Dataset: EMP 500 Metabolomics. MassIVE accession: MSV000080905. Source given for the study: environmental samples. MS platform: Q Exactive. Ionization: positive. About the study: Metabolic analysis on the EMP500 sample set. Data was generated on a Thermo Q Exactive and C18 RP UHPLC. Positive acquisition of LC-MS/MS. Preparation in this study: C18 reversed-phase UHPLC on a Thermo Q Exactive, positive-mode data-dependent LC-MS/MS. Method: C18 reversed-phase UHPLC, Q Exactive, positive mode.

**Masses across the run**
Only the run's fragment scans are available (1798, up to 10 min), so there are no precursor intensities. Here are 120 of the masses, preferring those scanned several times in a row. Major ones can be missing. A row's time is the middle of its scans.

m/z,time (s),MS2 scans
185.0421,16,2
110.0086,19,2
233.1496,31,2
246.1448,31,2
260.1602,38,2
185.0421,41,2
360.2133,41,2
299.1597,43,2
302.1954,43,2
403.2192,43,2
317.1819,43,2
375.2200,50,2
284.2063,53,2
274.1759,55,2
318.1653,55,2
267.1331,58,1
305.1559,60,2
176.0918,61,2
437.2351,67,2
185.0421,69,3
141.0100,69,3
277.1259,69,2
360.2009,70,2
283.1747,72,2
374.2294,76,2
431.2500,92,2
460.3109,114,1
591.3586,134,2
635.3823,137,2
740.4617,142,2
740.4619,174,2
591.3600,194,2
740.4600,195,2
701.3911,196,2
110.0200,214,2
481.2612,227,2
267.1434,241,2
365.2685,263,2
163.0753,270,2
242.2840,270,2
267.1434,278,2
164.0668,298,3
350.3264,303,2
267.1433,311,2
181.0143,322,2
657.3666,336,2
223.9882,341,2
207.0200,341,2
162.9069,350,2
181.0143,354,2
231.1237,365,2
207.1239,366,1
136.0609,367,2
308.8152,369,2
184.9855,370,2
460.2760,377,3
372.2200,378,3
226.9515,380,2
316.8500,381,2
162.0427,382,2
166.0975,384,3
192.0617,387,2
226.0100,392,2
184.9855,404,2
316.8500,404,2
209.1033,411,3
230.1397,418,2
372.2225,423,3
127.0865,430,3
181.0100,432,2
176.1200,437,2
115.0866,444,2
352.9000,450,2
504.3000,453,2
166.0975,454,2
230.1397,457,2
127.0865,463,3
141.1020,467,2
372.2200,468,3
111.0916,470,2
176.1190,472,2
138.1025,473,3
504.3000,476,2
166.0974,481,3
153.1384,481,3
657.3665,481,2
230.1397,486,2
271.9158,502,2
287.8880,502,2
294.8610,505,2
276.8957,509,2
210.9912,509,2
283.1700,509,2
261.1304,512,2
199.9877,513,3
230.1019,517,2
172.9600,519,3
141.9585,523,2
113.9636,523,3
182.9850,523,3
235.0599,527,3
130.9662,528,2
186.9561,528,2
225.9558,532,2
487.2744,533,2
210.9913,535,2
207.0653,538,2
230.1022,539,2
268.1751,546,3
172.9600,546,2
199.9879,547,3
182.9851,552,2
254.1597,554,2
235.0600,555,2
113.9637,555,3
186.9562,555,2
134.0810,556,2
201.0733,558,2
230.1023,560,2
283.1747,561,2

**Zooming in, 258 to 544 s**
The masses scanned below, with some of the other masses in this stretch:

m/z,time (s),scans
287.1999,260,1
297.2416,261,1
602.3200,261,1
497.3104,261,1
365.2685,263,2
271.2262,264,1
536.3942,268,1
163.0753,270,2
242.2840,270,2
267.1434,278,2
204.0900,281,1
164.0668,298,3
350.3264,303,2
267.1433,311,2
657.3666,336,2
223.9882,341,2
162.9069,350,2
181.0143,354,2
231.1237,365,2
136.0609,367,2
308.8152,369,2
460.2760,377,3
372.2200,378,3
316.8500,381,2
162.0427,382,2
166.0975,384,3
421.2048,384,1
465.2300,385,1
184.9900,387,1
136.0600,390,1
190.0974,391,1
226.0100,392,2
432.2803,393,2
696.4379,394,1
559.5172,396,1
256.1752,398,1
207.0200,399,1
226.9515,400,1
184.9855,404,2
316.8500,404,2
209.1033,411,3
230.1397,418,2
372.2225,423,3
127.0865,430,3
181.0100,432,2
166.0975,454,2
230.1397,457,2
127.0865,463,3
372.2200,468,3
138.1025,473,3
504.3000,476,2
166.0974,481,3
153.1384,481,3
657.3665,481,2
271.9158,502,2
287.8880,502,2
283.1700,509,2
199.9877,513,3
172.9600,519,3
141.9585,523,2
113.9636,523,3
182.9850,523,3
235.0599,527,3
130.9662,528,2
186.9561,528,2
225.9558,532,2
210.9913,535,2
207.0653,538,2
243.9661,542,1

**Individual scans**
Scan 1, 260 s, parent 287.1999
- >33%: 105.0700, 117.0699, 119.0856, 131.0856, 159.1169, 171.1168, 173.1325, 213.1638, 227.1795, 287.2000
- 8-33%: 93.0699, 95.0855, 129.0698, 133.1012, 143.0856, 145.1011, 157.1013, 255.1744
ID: Composition C19H27O2+; not identified further. Confidence 1.00.
Fragment ions:
  287.2000 precursor
  255.1744 C18H23O+
  227.1795 C17H23+
  213.1638 C16H21+
  173.1325 C13H17+
  171.1168 C13H15+
  159.1169 C12H15+
  157.1013 C12H13+
  145.1011 C11H13+
  143.0856 C11H11+
  131.0856 C10H11+
  129.0698 C10H9+
  119.0856 C9H11+
  117.0699 C9H9+
  105.0700 C8H9+
  95.0855 C7H11+
  93.0699 C7H9+

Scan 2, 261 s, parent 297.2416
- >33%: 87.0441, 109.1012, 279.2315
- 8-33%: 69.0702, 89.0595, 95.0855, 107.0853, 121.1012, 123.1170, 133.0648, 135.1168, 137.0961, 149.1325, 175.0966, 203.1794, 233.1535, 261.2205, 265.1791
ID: Ion formula probably C18H33O3+. Confidence 0.82.
Fragment ions:
  279.2315 C18H31O2+
  261.2205 C18H29O+
  203.1794 C15H23+
  149.1325 C11H17+
  137.0961 C9H13O+
  135.1168 C10H15+
  133.0648 C9H9O+
  123.1170 C9H15+
  121.1012 C9H13+
  109.1012 C8H13+
  107.0853 C8H11+
  95.0855 C7H11+
  87.0441 C4H7O2+
  69.0702 C5H9+

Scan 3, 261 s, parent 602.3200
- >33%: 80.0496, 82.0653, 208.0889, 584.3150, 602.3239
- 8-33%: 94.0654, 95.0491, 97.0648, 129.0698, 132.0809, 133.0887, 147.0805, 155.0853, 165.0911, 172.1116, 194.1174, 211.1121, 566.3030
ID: Small ions: 172.1116 C12H14N+, 155.0853 C12H11+, 132.0809 C9H10N+, 129.0698 C10H9+, 97.0648 C6H9O+, 95.0491 C6H7O+, 94.0654 C6H8N+, 82.0653 C5H8N+, 80.0496 C5H6N+. No formula scored well. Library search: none.

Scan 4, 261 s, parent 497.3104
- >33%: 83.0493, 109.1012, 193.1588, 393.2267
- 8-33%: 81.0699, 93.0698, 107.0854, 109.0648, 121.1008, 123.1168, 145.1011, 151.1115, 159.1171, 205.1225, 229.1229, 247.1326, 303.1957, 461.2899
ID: Composition C27H45O8+; not identified further. Confidence 0.98.
Fragment ions:
  461.2899 C27H41O6+
  393.2267 C22H33O6+
  303.1957 C19H27O3+
  247.1326 C15H19O3+
  229.1229 C15H17O2+
  205.1225 C13H17O2+
  193.1588 C13H21O+
  159.1171 C12H15+
  151.1115 C10H15O+
  145.1011 C11H13+
  123.1168 C9H15+
  121.1008 C9H13+
  109.1012 C8H13+
  109.0648 C7H9O+
  107.0854 C8H11+
  93.0698 C7H9+
  83.0493 C5H7O+
  81.0699 C6H9+

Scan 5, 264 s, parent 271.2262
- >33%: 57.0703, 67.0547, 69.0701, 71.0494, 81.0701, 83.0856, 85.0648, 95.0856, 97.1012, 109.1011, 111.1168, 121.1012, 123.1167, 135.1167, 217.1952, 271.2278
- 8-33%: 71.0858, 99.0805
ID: Composition C16H31O3+; not identified further. Confidence 1.00. Likely class: Fatty Acyls.
Fragment ions:
  271.2278 precursor
  217.1952 C16H25+
  135.1167 C10H15+
  123.1167 C9H15+
  121.1012 C9H13+
  111.1168 C8H15+
  109.1011 C8H13+
  99.0805 C6H11O+
  97.1012 C7H13+
  95.0856 C7H11+
  85.0648 C5H9O+
  83.0856 C6H11+
  81.0701 C6H9+
  71.0858 C5H11+
  71.0494 C4H7O+
  69.0701 C5H9+
  67.0547 C5H7+
  57.0703 C4H9+

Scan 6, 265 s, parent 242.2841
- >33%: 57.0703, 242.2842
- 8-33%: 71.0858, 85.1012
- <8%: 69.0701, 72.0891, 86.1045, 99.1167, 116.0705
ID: Composition C16H36N+; not identified further. Confidence 1.00. Likely class: Organonitrogen compounds.
Fragment ions:
  242.2842 precursor
  85.1012 C6H13+
  71.0858 C5H11+
  57.0703 C4H9+

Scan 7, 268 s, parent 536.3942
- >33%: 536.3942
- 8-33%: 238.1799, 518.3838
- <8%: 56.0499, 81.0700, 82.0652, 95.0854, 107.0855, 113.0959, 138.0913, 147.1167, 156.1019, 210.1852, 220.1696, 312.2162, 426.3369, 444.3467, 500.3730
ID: Composition C31H54NO6+; not identified further. Confidence 0.97.
Fragment ions:
  536.3942 precursor
  518.3838 C31H52NO5+
  500.3730 C31H50NO4+
  444.3467 C28H46NO3+
  426.3369 C28H44NO2+
  312.2162 C17H30NO4+
  238.1799 C14H24NO2+
  220.1696 C14H22NO+
  210.1852 C13H24NO+
  156.1019 C8H14NO2+
  147.1167 C11H15+
  138.0913 C8H12NO+
  113.0959 C7H13O+
  107.0855 C8H11+
  95.0854 C7H11+
  82.0652 C5H8N+
  81.0700 C6H9+
  56.0499 C3H6N+

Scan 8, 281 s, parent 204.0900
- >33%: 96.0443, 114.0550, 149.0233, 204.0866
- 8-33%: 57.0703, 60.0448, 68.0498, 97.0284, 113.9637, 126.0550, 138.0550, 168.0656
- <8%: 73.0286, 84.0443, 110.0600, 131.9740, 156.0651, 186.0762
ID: Small ions: 138.0550 C7H8NO2+, 110.0600 C6H8NO+, 96.0443 C5H6NO+, 84.0443 C4H6NO+, 68.0498 C4H6N+, 60.0448 C2H6NO+, 57.0703 C4H9+. No formula scored well. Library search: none.

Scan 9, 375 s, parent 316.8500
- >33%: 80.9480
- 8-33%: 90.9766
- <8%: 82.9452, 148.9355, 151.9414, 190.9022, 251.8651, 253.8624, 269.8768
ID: Likely inorganic or metal-containing ion. Confidence 0.80.

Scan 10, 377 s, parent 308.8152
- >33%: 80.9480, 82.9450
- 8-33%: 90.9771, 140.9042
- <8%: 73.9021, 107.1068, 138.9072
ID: Likely inorganic or metal-containing ion. Confidence 0.80.

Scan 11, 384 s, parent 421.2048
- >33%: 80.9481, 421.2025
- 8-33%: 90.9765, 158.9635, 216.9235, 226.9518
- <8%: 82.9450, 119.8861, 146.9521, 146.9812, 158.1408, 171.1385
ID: Ion formula probably C17H34NaO10+. Another ion of the same compound would help confirm this. Much of the strong signal is not assigned to this ion.

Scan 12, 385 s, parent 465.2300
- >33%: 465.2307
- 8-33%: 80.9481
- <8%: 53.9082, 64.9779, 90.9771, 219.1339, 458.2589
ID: Composition C19H38NaO11+; not identified further. Another ion of the same compound would help confirm this.

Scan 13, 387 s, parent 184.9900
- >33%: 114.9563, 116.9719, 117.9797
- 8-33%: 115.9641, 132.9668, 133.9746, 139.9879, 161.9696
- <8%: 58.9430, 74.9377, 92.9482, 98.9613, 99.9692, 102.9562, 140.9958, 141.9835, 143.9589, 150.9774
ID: Likely inorganic or metal-containing ion. Confidence 0.80.

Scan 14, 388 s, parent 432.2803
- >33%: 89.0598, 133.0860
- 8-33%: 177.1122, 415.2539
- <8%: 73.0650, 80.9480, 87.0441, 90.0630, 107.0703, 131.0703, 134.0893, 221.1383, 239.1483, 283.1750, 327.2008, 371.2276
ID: Likely Nonaethylene glycol, OCCOCCOCCOCCOCCOCCOCCOCCOCCO (C18H38O10, [M+NH4]+). Confidence 0.88. Likely class: Organooxygen compounds.
Candidates for C18H38O10 [M+NH4]+, with the chance of each:
  88% Nonaethylene glycol, OCCOCCOCCOCCOCCOCCOCCOCCOCCO
  12% other
Fragment ions:
  415.2539 C18H39O10+
  177.1122 C8H17O4+ from *CCOCCOCCOCCO
  89.0598 C4H9O2+ from *CCOCCO
  87.0441 C4H7O2+

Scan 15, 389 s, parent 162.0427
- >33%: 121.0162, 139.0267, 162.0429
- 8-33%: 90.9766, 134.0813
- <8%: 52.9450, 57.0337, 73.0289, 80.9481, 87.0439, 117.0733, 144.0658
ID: Reads as calcium adduct ion (CaC2H10N4O2+). Confidence 0.67.

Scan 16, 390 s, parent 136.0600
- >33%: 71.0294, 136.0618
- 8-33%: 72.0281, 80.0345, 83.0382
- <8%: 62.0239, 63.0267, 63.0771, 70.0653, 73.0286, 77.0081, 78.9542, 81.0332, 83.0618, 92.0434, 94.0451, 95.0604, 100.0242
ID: Ion formula probably C4H10NO4+. A better scan would help confirm this.

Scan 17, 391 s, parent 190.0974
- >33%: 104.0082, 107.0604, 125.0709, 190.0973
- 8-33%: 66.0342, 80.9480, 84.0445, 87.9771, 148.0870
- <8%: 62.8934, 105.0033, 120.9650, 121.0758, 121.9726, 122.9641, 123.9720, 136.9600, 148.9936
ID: Ion formula probably C10H12N3O+. Confidence 0.66.
Candidates for C10H11N3O [M+H]+, with the chance of each:
  11% Cc1cc(C)n2c(=O)cc(C)nc2n1 (in silico)
  89% other
Fragment ions:
  190.0973 precursor
  148.0870 C8H10N3+
  125.0709 C6H9N2O+
  107.0604 C6H7N2+
  84.0445 C4H6NO+
  66.0342 C4H4N+

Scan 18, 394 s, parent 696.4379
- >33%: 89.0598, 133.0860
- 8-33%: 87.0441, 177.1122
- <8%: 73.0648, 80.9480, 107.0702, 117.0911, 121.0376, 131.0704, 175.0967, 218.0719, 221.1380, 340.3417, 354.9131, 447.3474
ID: Likely HO-PEG15-OH, OCCOCCOCCOCCOCCOCCOCCOCCOCCOCCOCCOCCOCCOCCOCCO (C30H62O16, [M+NH4]+). Confidence 0.89. Likely class: Organooxygen compounds.
Candidates for C30H62O16 [M+NH4]+, with the chance of each:
  89% HO-PEG15-OH, OCCOCCOCCOCCOCCOCCOCCOCCOCCOCCOCCOCCOCCOCCOCCO
  11% other
Fragment ions:
  177.1122 C8H17O4+ from *CCOCCOCCOCCO
  131.0704 C6H11O3+
  89.0598 C4H9O2+ from *CCOCCO
  87.0441 C4H7O2+

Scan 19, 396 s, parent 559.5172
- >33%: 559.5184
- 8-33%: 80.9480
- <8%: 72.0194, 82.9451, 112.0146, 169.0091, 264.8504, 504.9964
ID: Likely inorganic or metal-containing ion. A better scan would help confirm this. Confidence 0.77.

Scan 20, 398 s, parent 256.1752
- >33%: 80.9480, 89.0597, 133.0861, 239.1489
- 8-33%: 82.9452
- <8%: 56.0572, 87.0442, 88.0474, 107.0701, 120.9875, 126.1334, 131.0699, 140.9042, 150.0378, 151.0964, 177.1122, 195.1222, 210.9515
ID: Likely pentaethylene glycol, OCCOCCOCCOCCOCCO (C10H22O6, [M+NH4]+). Confidence 0.89. Likely class: Organooxygen compounds.
Candidates for C10H22O6 [M+NH4]+, with the chance of each:
  89% pentaethylene glycol, OCCOCCOCCOCCOCCO
  11% other
Fragment ions:
  239.1489 C10H23O6+
  89.0597 C4H9O2+ from *CCOCCO
  87.0442 C4H7O2+

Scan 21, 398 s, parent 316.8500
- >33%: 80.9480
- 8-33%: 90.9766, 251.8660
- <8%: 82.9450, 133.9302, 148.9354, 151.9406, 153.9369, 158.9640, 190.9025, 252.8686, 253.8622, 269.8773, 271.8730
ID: Likely inorganic or metal-containing ion. Confidence 0.80.

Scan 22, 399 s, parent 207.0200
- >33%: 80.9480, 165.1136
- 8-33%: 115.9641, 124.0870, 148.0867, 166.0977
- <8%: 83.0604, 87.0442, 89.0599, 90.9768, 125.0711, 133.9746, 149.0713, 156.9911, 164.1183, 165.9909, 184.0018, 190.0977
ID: No formula scored well. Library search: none.

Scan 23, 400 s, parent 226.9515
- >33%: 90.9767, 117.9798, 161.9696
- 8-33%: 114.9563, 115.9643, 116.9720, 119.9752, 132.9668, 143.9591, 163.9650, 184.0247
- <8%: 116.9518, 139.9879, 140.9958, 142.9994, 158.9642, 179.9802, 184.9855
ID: Likely salt cluster ion. Confidence 0.80.

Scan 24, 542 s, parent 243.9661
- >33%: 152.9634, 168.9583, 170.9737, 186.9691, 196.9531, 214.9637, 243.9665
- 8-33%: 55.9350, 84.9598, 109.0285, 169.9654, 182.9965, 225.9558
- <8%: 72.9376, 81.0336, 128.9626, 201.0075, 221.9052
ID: Likely inorganic or metal-containing ion. Confidence 0.80.

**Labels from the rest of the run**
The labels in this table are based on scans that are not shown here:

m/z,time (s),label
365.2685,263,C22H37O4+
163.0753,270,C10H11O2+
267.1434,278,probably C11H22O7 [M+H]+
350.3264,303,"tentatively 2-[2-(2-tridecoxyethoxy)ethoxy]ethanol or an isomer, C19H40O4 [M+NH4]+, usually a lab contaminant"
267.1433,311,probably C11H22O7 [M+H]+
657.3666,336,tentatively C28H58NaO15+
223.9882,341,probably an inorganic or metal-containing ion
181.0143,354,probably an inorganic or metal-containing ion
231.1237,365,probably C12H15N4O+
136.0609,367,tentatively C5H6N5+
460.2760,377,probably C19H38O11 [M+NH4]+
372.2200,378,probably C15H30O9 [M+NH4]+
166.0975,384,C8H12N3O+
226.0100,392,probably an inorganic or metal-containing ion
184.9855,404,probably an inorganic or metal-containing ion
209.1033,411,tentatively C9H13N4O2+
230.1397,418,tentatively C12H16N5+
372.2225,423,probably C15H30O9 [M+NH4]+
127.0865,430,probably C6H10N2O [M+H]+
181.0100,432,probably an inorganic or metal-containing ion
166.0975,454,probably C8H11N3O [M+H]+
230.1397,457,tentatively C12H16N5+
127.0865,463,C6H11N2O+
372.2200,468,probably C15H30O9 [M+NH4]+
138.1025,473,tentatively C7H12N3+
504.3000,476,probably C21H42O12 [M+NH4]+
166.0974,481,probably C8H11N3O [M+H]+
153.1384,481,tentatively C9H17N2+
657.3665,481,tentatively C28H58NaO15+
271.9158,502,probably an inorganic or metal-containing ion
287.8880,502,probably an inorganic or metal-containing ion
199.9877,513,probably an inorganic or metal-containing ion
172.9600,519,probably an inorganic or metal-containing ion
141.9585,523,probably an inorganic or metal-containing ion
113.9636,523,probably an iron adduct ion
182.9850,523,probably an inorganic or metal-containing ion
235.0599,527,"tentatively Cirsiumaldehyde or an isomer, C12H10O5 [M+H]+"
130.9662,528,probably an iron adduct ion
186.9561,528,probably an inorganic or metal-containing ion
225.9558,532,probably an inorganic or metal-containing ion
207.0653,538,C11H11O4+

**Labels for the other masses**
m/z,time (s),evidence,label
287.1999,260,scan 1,C19H27O2+
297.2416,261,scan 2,tentatively C18H33O3+
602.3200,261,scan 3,unknown
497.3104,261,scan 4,C27H45O8+
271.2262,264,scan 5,C16H31O3+
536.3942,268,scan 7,C31H54NO6+
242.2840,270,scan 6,C16H36N+
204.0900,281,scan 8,unknown
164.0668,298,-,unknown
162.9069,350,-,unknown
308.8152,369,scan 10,probably an inorganic or metal-containing ion
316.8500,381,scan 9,probably an inorganic or metal-containing ion
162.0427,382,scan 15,probably a calcium adduct ion
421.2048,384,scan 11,tentatively C17H34NaO10+ (the spectrum may be mixed)
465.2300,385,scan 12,probably C19H38NaO11+
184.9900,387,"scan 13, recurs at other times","probably an inorganic or metal-containing ion (perhaps background, or a peak's tail)"
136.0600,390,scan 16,tentatively C4H10NO4+
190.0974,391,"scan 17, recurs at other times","tentatively C10H12N3O+ (perhaps background, or a peak's tail)"
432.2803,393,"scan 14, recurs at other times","likely Nonaethylene glycol, C18H38O10 [M+NH4]+, usually a lab contaminant (perhaps background, or a peak's tail)"
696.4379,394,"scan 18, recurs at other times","likely HO-PEG15-OH, C30H62O16 [M+NH4]+, usually a lab contaminant (perhaps background, or a peak's tail)"
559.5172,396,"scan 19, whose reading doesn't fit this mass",unknown
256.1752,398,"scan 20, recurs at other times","likely pentaethylene glycol, C10H22O6 [M+NH4]+, usually a lab contaminant (perhaps background, or a peak's tail)"
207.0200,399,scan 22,unknown
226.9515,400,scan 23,probably a salt cluster ion
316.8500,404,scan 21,probably an inorganic or metal-containing ion
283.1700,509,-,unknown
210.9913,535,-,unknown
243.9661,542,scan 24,probably an inorganic or metal-containing ion